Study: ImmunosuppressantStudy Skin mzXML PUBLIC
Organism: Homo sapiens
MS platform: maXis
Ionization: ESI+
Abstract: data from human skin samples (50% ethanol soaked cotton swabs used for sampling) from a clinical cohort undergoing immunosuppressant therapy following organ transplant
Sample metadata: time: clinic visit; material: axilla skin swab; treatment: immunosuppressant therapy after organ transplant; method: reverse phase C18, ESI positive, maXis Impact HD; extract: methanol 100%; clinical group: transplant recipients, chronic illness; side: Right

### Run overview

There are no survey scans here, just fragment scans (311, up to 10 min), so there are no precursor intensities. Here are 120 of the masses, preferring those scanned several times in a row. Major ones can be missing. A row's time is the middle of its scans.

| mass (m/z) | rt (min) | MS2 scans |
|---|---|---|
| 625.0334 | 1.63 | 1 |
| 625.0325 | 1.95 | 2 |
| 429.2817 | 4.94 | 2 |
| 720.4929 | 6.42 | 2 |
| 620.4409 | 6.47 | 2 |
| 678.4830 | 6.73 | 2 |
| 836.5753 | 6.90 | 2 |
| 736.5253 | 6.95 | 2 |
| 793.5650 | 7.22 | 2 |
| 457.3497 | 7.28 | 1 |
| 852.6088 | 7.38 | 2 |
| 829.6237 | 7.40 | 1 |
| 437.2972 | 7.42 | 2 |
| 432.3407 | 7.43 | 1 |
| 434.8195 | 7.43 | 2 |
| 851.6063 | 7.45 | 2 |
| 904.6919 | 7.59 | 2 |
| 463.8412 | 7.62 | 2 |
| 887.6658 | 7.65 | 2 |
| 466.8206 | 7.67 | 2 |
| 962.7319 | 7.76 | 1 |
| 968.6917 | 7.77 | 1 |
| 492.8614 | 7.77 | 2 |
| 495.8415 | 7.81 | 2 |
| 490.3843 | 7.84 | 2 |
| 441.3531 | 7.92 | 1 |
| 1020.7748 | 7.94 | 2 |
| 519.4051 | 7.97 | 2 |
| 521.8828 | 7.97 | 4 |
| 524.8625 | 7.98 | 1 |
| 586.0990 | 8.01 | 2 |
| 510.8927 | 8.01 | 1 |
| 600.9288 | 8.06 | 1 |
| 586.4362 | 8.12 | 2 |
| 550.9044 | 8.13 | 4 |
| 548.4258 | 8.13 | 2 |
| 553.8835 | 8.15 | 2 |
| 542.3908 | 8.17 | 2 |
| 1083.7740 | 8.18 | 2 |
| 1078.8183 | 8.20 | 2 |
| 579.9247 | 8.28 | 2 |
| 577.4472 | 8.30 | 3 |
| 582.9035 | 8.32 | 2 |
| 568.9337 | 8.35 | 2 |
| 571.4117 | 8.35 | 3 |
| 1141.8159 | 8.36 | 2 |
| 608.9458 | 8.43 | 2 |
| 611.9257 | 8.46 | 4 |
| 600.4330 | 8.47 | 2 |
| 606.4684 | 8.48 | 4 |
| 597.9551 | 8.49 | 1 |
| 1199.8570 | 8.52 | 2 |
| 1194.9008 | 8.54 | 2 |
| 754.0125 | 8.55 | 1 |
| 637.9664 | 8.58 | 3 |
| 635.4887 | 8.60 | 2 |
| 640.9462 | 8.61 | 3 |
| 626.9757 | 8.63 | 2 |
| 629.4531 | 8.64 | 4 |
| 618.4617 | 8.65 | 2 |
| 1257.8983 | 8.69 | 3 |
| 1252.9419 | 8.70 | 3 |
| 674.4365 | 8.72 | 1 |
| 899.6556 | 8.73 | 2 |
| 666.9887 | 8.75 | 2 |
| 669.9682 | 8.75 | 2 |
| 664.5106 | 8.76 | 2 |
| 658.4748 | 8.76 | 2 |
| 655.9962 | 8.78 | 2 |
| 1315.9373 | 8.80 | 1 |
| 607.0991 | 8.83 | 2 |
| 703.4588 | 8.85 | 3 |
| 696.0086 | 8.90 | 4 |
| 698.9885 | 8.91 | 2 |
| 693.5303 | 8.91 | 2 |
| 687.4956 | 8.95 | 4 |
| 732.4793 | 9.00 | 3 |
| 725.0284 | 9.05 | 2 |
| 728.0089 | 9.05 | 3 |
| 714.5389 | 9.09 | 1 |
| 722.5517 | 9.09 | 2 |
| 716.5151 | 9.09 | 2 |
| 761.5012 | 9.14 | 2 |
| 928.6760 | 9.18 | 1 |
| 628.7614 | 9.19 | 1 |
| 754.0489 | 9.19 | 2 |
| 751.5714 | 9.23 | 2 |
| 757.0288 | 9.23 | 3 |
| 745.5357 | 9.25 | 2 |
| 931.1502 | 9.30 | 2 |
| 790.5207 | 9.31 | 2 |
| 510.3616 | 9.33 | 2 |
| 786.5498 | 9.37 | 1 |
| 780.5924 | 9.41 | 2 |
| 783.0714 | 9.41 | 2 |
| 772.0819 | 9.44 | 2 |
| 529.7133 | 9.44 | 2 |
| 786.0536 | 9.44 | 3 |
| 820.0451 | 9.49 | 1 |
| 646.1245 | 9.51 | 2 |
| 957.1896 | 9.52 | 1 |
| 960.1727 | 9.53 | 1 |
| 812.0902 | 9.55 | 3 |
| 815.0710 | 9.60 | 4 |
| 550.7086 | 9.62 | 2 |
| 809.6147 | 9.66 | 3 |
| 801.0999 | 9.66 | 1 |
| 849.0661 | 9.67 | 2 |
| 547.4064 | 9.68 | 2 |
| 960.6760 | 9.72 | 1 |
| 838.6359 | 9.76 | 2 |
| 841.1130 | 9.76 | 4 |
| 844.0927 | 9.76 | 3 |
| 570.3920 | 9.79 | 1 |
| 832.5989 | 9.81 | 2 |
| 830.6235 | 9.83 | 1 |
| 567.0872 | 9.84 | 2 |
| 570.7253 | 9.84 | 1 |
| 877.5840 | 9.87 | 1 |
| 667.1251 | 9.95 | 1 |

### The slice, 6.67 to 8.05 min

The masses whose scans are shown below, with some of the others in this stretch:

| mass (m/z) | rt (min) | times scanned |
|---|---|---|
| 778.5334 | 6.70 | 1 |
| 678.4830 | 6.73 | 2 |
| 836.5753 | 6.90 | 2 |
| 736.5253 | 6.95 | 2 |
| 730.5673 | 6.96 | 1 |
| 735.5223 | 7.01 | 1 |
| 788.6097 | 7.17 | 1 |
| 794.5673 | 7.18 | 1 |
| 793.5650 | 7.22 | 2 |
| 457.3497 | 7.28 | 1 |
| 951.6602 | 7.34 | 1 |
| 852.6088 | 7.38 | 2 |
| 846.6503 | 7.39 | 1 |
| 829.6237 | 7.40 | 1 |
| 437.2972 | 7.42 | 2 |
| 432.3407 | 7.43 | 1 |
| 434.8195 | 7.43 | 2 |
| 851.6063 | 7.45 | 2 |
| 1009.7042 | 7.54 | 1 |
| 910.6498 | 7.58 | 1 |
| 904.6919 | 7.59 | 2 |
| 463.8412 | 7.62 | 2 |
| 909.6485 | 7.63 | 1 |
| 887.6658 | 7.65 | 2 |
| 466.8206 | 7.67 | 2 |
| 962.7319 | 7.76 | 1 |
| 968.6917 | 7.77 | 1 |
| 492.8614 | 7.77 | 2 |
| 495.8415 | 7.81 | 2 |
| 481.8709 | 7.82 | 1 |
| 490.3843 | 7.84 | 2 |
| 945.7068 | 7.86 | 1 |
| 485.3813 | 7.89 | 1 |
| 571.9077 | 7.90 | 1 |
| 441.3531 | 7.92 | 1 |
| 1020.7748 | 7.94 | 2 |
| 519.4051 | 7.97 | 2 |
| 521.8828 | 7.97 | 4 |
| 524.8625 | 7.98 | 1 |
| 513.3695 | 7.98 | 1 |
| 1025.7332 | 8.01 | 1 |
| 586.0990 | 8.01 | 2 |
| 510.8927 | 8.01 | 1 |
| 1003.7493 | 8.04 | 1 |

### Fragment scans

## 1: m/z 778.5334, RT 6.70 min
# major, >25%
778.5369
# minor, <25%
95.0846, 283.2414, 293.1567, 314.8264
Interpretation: Tentative composition C44H77NO8P+. This scan alone may not settle the call.

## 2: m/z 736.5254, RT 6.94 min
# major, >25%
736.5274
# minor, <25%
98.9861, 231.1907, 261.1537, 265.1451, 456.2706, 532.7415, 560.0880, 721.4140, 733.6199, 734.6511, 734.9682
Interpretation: Tentative composition C42H75NO7P+. This scan alone may not settle the call.

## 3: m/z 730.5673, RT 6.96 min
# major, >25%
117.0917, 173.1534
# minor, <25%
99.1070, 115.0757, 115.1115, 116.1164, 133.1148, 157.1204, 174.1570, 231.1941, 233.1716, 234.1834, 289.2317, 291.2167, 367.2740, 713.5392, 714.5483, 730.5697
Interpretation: Likely formula C37H76O12 ([M+NH4]+, ion C37H80NO12+). Likely class: Organooxygen compounds.
Peak assignments: m/z 115.0757 C6H11O2+ | m/z 115.1115 C7H15O+ | m/z 117.0917 C6H13O2+ | m/z 231.1941 C13H27O3+ | m/z 291.2167 C15H31O5+ | m/z 713.5392 C37H77O12+ loss of NH3 | m/z 730.5697 precursor
Candidates for C37H76O12 [M+NH4]+, with the chance of each: 0.23 CCCCOCC(C)OCC(C)OCC(C)OCC(C)OCC(C)OCC(C)OCC(C)OCC(C)OCC(C)OCC(C)OCC(C)O | 0.10 CCCCOC(C)COC(C)COC(C)COC(C)COC(C)COC(C)COC(C)COC(C)COC(C)COC(C)COC(C)CO | 0.67 something else

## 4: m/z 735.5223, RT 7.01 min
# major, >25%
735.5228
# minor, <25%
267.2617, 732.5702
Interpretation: Appears at about the same time as scan 3, and the two masses fit one molecule, C37H76O12, as [M+NH4]+ there and [M+Na]+ here. So this ion is probably C37H76NaO12+.

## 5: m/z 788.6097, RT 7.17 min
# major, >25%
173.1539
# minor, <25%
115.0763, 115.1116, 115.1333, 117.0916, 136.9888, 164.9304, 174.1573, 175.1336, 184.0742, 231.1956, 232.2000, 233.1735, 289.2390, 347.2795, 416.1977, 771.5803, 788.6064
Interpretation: Tentative composition C40H86NO13+. This scan alone may not settle the call.
Peak assignments: m/z 115.0763 C6H11O2+ | m/z 115.1116 C7H15O+ | m/z 117.0916 C6H13O2+ | m/z 231.1956 C13H27O3+ | m/z 233.1735 C12H25O4+ | m/z 289.2390 C16H33O4+ | m/z 347.2795 C19H39O5+ | m/z 771.5803 C40H83O13+ loss of NH3 | m/z 788.6064 precursor
Candidates for C40H82O13 [M+NH4]+, with the chance of each: 0.08 CCCCOCC(C)OCC(C)OCC(C)OCC(C)OCC(C)OCC(C)OCC(C)OCC(C)OCC(C)OCC(C)OCC(C)OCC(C)O | 0.03 CCCCCCCCCCCCCCCCOCCOCCOCCOCCOCCOCCOCCOCCOCCOCCOCCOCCO | 0.03 CCCCOCCCOCCCOCCCOCCCOCCCOCCCOCCCOCCCOCCCOCCCOCCCOCCCO | 0.86 something else

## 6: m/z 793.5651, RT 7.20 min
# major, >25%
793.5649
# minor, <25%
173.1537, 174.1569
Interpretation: Tentative composition C40H82NaO13+. Another ion of the same compound would help confirm this.

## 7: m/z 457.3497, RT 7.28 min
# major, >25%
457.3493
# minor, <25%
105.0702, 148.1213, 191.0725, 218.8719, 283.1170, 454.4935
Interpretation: Ion formula C24H50NaO6+; adduct and structure open. Another ion of the same compound would help confirm this.

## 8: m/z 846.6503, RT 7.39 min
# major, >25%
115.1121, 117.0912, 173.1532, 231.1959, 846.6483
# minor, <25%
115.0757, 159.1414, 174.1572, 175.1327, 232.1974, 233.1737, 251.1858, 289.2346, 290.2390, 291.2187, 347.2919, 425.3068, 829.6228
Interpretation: Tentative composition C43H92NO14+. Likely class: Organooxygen compounds.
Peak assignments: m/z 115.0757 C6H11O2+ | m/z 115.1121 C7H15O+ | m/z 117.0912 C6H13O2+ | m/z 231.1959 C13H27O3+ | m/z 233.1737 C12H25O4+ | m/z 251.1858 C12H27O5+ | m/z 425.3068 C28H41O3+ | m/z 829.6228 C43H89O14+ loss of NH3 | m/z 846.6483 precursor
Candidates for C43H88O14 [M+NH4]+, with the chance of each: 0.26 CCCCOC(C)COC(C)COC(C)COC(C)COC(C)COC(C)COC(C)COC(C)COC(C)COC(C)COC(C)COC(C)COC(C)CO | 0.09 CCCCOCC(C)OCC(C)OCC(C)OCC(C)OCC(C)OCC(C)OCC(C)OCC(C)OCC(C)OCC(C)OCC(C)OCC(C)OCC(C)O (in silico) | 0.65 something else

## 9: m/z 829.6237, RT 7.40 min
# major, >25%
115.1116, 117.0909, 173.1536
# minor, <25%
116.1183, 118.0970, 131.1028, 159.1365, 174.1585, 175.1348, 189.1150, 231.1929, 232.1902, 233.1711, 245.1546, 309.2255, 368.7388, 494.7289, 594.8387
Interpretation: Likely formula C43H88O14 ([M+H]+, ion C43H89O14+). Likely class: Organooxygen compounds. This scan alone may not settle the call.
Peak assignments: m/z 115.1116 C7H15O+ | m/z 117.0909 C6H13O2+ | m/z 245.1546 C16H21O2+ | m/z 309.2255 C15H33O6+
Candidates for C43H88O14 [M+H]+, with the chance of each: 0.15 CCCCOC(C)COC(C)COC(C)COC(C)COC(C)COC(C)COC(C)COC(C)COC(C)COC(C)COC(C)COC(C)COC(C)CO | 0.06 CCCCOCC(C)OCC(C)OCC(C)OCC(C)OCC(C)OCC(C)OCC(C)OCC(C)OCC(C)OCC(C)OCC(C)OCC(C)OCC(C)O (in silico) | 0.04 CCCCOCCCOCCCOCCCOCCCOCCCOCCCOCCCOCCCOCCCOCCCOCCCOCCCOCCCO | 0.75 something else

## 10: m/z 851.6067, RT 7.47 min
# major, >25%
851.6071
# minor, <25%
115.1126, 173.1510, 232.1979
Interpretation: Elutes with scan 9, and together they fit one molecule, C43H88O14, as [M+H]+ there and [M+Na]+ here. That would make the ion C43H88NaO14+.

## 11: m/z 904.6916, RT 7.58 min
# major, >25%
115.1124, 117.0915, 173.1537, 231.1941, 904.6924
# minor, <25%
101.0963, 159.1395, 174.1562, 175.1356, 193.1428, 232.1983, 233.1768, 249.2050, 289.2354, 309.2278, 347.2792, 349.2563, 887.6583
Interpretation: Tentative composition C46H98NO15+.
Peak assignments: m/z 101.0963 C6H13O+ | m/z 115.1124 C7H15O+ | m/z 117.0915 C6H13O2+ | m/z 193.1428 C9H21O4+ | m/z 231.1941 C13H27O3+ | m/z 233.1768 C15H23NO+• | m/z 249.2050 C13H29O4+ | m/z 309.2278 C15H33O6+ | m/z 347.2792 C19H39O5+ | m/z 349.2563 C18H37O6+ | m/z 904.6924 precursor
Candidates for C46H94O15 [M+NH4]+, with the chance of each: 0.43 CCCCOCC(C)OCC(C)OCC(C)OCC(C)OCC(C)OCC(C)OCC(C)OCC(C)OCC(C)OCC(C)OCC(C)OCC(C)OCC(C)OCC(C)O | 0.09 CCCCOC(C)COC(C)COC(C)COC(C)COC(C)COC(C)COC(C)COC(C)COC(C)COC(C)COC(C)COC(C)COC(C)COC(C)CO | 0.48 something else

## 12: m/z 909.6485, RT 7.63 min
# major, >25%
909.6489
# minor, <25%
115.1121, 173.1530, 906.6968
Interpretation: Tentative composition C46H94NaO15+. Likely class: Organooxygen compounds. Another ion of the same compound would help confirm this.
Peak assignments: m/z 115.1121 C7H15O+ | m/z 909.6489 precursor

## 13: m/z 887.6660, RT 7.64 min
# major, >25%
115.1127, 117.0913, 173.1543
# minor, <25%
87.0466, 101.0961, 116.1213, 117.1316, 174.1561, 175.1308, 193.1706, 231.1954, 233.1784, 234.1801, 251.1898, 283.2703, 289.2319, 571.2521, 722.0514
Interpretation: Tentative composition C46H95O15+. Likely class: Organooxygen compounds. This scan alone may not settle the call.
Peak assignments: m/z 101.0961 C6H13O+ | m/z 115.1127 C7H15O+ | m/z 117.0913 C6H13O2+ | m/z 231.1954 C13H27O3+
Candidates for C46H94O15 [M+H]+, with the chance of each: 0.20 CCCCOCC(C)OCC(C)OCC(C)OCC(C)OCC(C)OCC(C)OCC(C)OCC(C)OCC(C)OCC(C)OCC(C)OCC(C)OCC(C)OCC(C)O | 0.17 CCCCOC(C)COC(C)COC(C)COC(C)COC(C)COC(C)COC(C)COC(C)COC(C)COC(C)COC(C)COC(C)COC(C)COC(C)CO | 0.63 something else

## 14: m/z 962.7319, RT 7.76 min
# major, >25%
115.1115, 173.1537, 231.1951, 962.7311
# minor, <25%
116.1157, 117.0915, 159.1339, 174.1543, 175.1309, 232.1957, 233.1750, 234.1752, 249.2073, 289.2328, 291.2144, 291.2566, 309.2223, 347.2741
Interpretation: Tentative composition C49H104NO16+.
Peak assignments: m/z 115.1115 C7H15O+ | m/z 117.0915 C6H13O2+ | m/z 231.1951 C13H27O3+ | m/z 233.1750 C12H25O4+ | m/z 249.2073 C13H29O4+ | m/z 309.2223 C22H29O+ | m/z 347.2741 C26H35+ | m/z 962.7311 precursor
Candidates for C49H100O16 [M+NH4]+, with the chance of each: 0.13 CCCCOCC(C)OCC(C)OCC(C)OCC(C)OCC(C)OCC(C)OCC(C)OCC(C)OCC(C)OCC(C)OCC(C)OCC(C)OCC(C)OCC(C)OCC(C)O (in silico) | 0.87 something else

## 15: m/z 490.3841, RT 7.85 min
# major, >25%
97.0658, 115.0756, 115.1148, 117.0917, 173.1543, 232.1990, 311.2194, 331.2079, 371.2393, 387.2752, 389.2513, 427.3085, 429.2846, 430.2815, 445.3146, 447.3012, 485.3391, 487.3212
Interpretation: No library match. Formula: undetermined. Small ions: 117.0917 C6H13O2+, 97.0658 C6H9O+.

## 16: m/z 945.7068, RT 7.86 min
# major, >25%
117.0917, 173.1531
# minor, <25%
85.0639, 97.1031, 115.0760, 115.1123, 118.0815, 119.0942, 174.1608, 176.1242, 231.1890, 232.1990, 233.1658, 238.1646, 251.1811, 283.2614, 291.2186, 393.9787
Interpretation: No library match. Formula: undetermined. Small ions: 117.0917 C6H13O2+, 115.1123 C7H15O+, 115.0760 C6H11O2+.

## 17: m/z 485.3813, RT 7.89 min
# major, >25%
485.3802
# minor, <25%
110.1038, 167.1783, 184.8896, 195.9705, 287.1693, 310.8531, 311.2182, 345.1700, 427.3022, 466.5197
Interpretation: Ion formula C26H54NaO6+; adduct and structure open. Another ion of the same compound would help confirm this.

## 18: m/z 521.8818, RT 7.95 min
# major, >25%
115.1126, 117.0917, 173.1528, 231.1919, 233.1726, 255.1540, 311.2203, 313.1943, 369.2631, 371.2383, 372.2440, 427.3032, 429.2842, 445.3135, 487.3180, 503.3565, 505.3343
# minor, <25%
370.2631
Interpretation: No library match. Formula: undetermined. Small ions: 117.0917 C6H13O2+, 115.1126 C7H15O+.

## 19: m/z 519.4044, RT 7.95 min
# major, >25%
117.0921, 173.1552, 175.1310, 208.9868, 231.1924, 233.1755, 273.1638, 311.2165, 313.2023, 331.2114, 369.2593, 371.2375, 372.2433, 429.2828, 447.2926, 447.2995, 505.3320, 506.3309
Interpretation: Tentative composition C32H55O5+. This scan alone may not settle the call. Much of the strong signal is not assigned to this ion.

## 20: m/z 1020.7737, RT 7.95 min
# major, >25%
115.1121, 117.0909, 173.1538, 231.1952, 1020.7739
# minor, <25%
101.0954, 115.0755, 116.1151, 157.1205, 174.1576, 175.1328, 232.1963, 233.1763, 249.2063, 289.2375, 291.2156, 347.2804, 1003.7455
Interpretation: Tentative composition C52H110NO17+.
Peak assignments: m/z 115.1121 C7H15O+ | m/z 117.0909 C6H13O2+ | m/z 231.1952 C13H27O3+ | m/z 233.1763 C12H25O4+ | m/z 289.2375 C16H33O4+ | m/z 291.2156 C15H31O5+ | m/z 1003.7455 C52H107O17+ loss of NH3 | m/z 1020.7739 precursor
Candidates for C52H106O17 [M+NH4]+, with the chance of each: 0.48 CCCCOCC(C)OCC(C)OCC(C)OCC(C)OCC(C)OCC(C)OCC(C)OCC(C)OCC(C)OCC(C)OCC(C)OCC(C)OCC(C)OCC(C)OCC(C)OCC(C)O | 0.52 something else

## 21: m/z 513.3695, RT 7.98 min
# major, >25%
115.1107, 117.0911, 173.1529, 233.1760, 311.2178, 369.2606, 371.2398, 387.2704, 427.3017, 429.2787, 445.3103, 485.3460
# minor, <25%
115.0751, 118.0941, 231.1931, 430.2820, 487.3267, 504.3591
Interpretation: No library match. Formula: undetermined.

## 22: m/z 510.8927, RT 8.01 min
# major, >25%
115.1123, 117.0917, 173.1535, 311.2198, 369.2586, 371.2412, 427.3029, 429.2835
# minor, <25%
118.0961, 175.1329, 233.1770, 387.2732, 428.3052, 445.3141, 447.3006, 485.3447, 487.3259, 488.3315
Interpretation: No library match. Formula: undetermined. Small ions: 117.0917 C6H13O2+, 115.1123 C7H15O+.

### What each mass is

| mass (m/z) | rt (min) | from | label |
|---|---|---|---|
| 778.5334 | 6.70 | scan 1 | tentatively C44H77NO8P+ |
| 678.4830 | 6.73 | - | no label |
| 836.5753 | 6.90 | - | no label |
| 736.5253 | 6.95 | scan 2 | tentatively C42H75NO7P+ |
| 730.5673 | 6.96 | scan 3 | probably C37H76O12 [M+NH4]+ |
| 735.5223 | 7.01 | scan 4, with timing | probably [M+Na]+ of the molecule that gives 730.5673 (C37H76O12) |
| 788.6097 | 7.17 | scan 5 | tentatively C40H86NO13+ |
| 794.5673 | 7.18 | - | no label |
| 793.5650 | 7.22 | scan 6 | tentatively C40H82NaO13+ |
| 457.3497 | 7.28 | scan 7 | probably C24H50NaO6+ |
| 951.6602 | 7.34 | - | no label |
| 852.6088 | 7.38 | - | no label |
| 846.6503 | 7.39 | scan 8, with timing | probably [M+NH4]+ of the molecule that gives 829.6237 (C43H88O14) |
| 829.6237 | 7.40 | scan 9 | probably C43H88O14 [M+H]+ |
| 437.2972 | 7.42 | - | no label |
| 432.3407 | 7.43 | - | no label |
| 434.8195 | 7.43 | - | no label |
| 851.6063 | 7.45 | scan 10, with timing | probably [M+Na]+ of the molecule that gives 829.6237 (C43H88O14) |
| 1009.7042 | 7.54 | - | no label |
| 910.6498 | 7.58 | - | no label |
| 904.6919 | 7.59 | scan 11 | tentatively C46H98NO15+ |
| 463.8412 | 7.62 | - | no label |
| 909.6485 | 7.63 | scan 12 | tentatively C46H94NaO15+ |
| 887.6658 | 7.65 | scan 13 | tentatively C46H95O15+ |
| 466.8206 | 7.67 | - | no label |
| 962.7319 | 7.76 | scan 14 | tentatively C49H104NO16+ |
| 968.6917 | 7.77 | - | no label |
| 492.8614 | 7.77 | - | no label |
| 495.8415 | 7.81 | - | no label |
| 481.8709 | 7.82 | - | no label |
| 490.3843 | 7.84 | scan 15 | no label |
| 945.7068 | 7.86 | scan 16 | no label |
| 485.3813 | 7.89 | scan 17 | probably C26H54NaO6+ |
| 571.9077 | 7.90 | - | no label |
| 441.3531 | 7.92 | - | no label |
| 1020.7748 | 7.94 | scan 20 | tentatively C52H110NO17+ |
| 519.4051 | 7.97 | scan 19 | tentatively C32H55O5+ (the spectrum may be mixed) |
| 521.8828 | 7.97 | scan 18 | no label |
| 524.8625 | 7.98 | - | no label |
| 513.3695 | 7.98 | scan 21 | no label |
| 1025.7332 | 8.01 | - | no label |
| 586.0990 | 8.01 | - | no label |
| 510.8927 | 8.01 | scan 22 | no label |
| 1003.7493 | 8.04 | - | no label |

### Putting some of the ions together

- At 6.96 min, 2 masses probably come from one molecule, C37H76O12: 730.5673 [M+NH4]+ and 735.5223 [M+Na]+.
- At 7.40 min, 3 masses probably come from one molecule, C43H88O14: 829.6237 [M+H]+, 851.6063 [M+Na]+ and 846.6503 [M+NH4]+.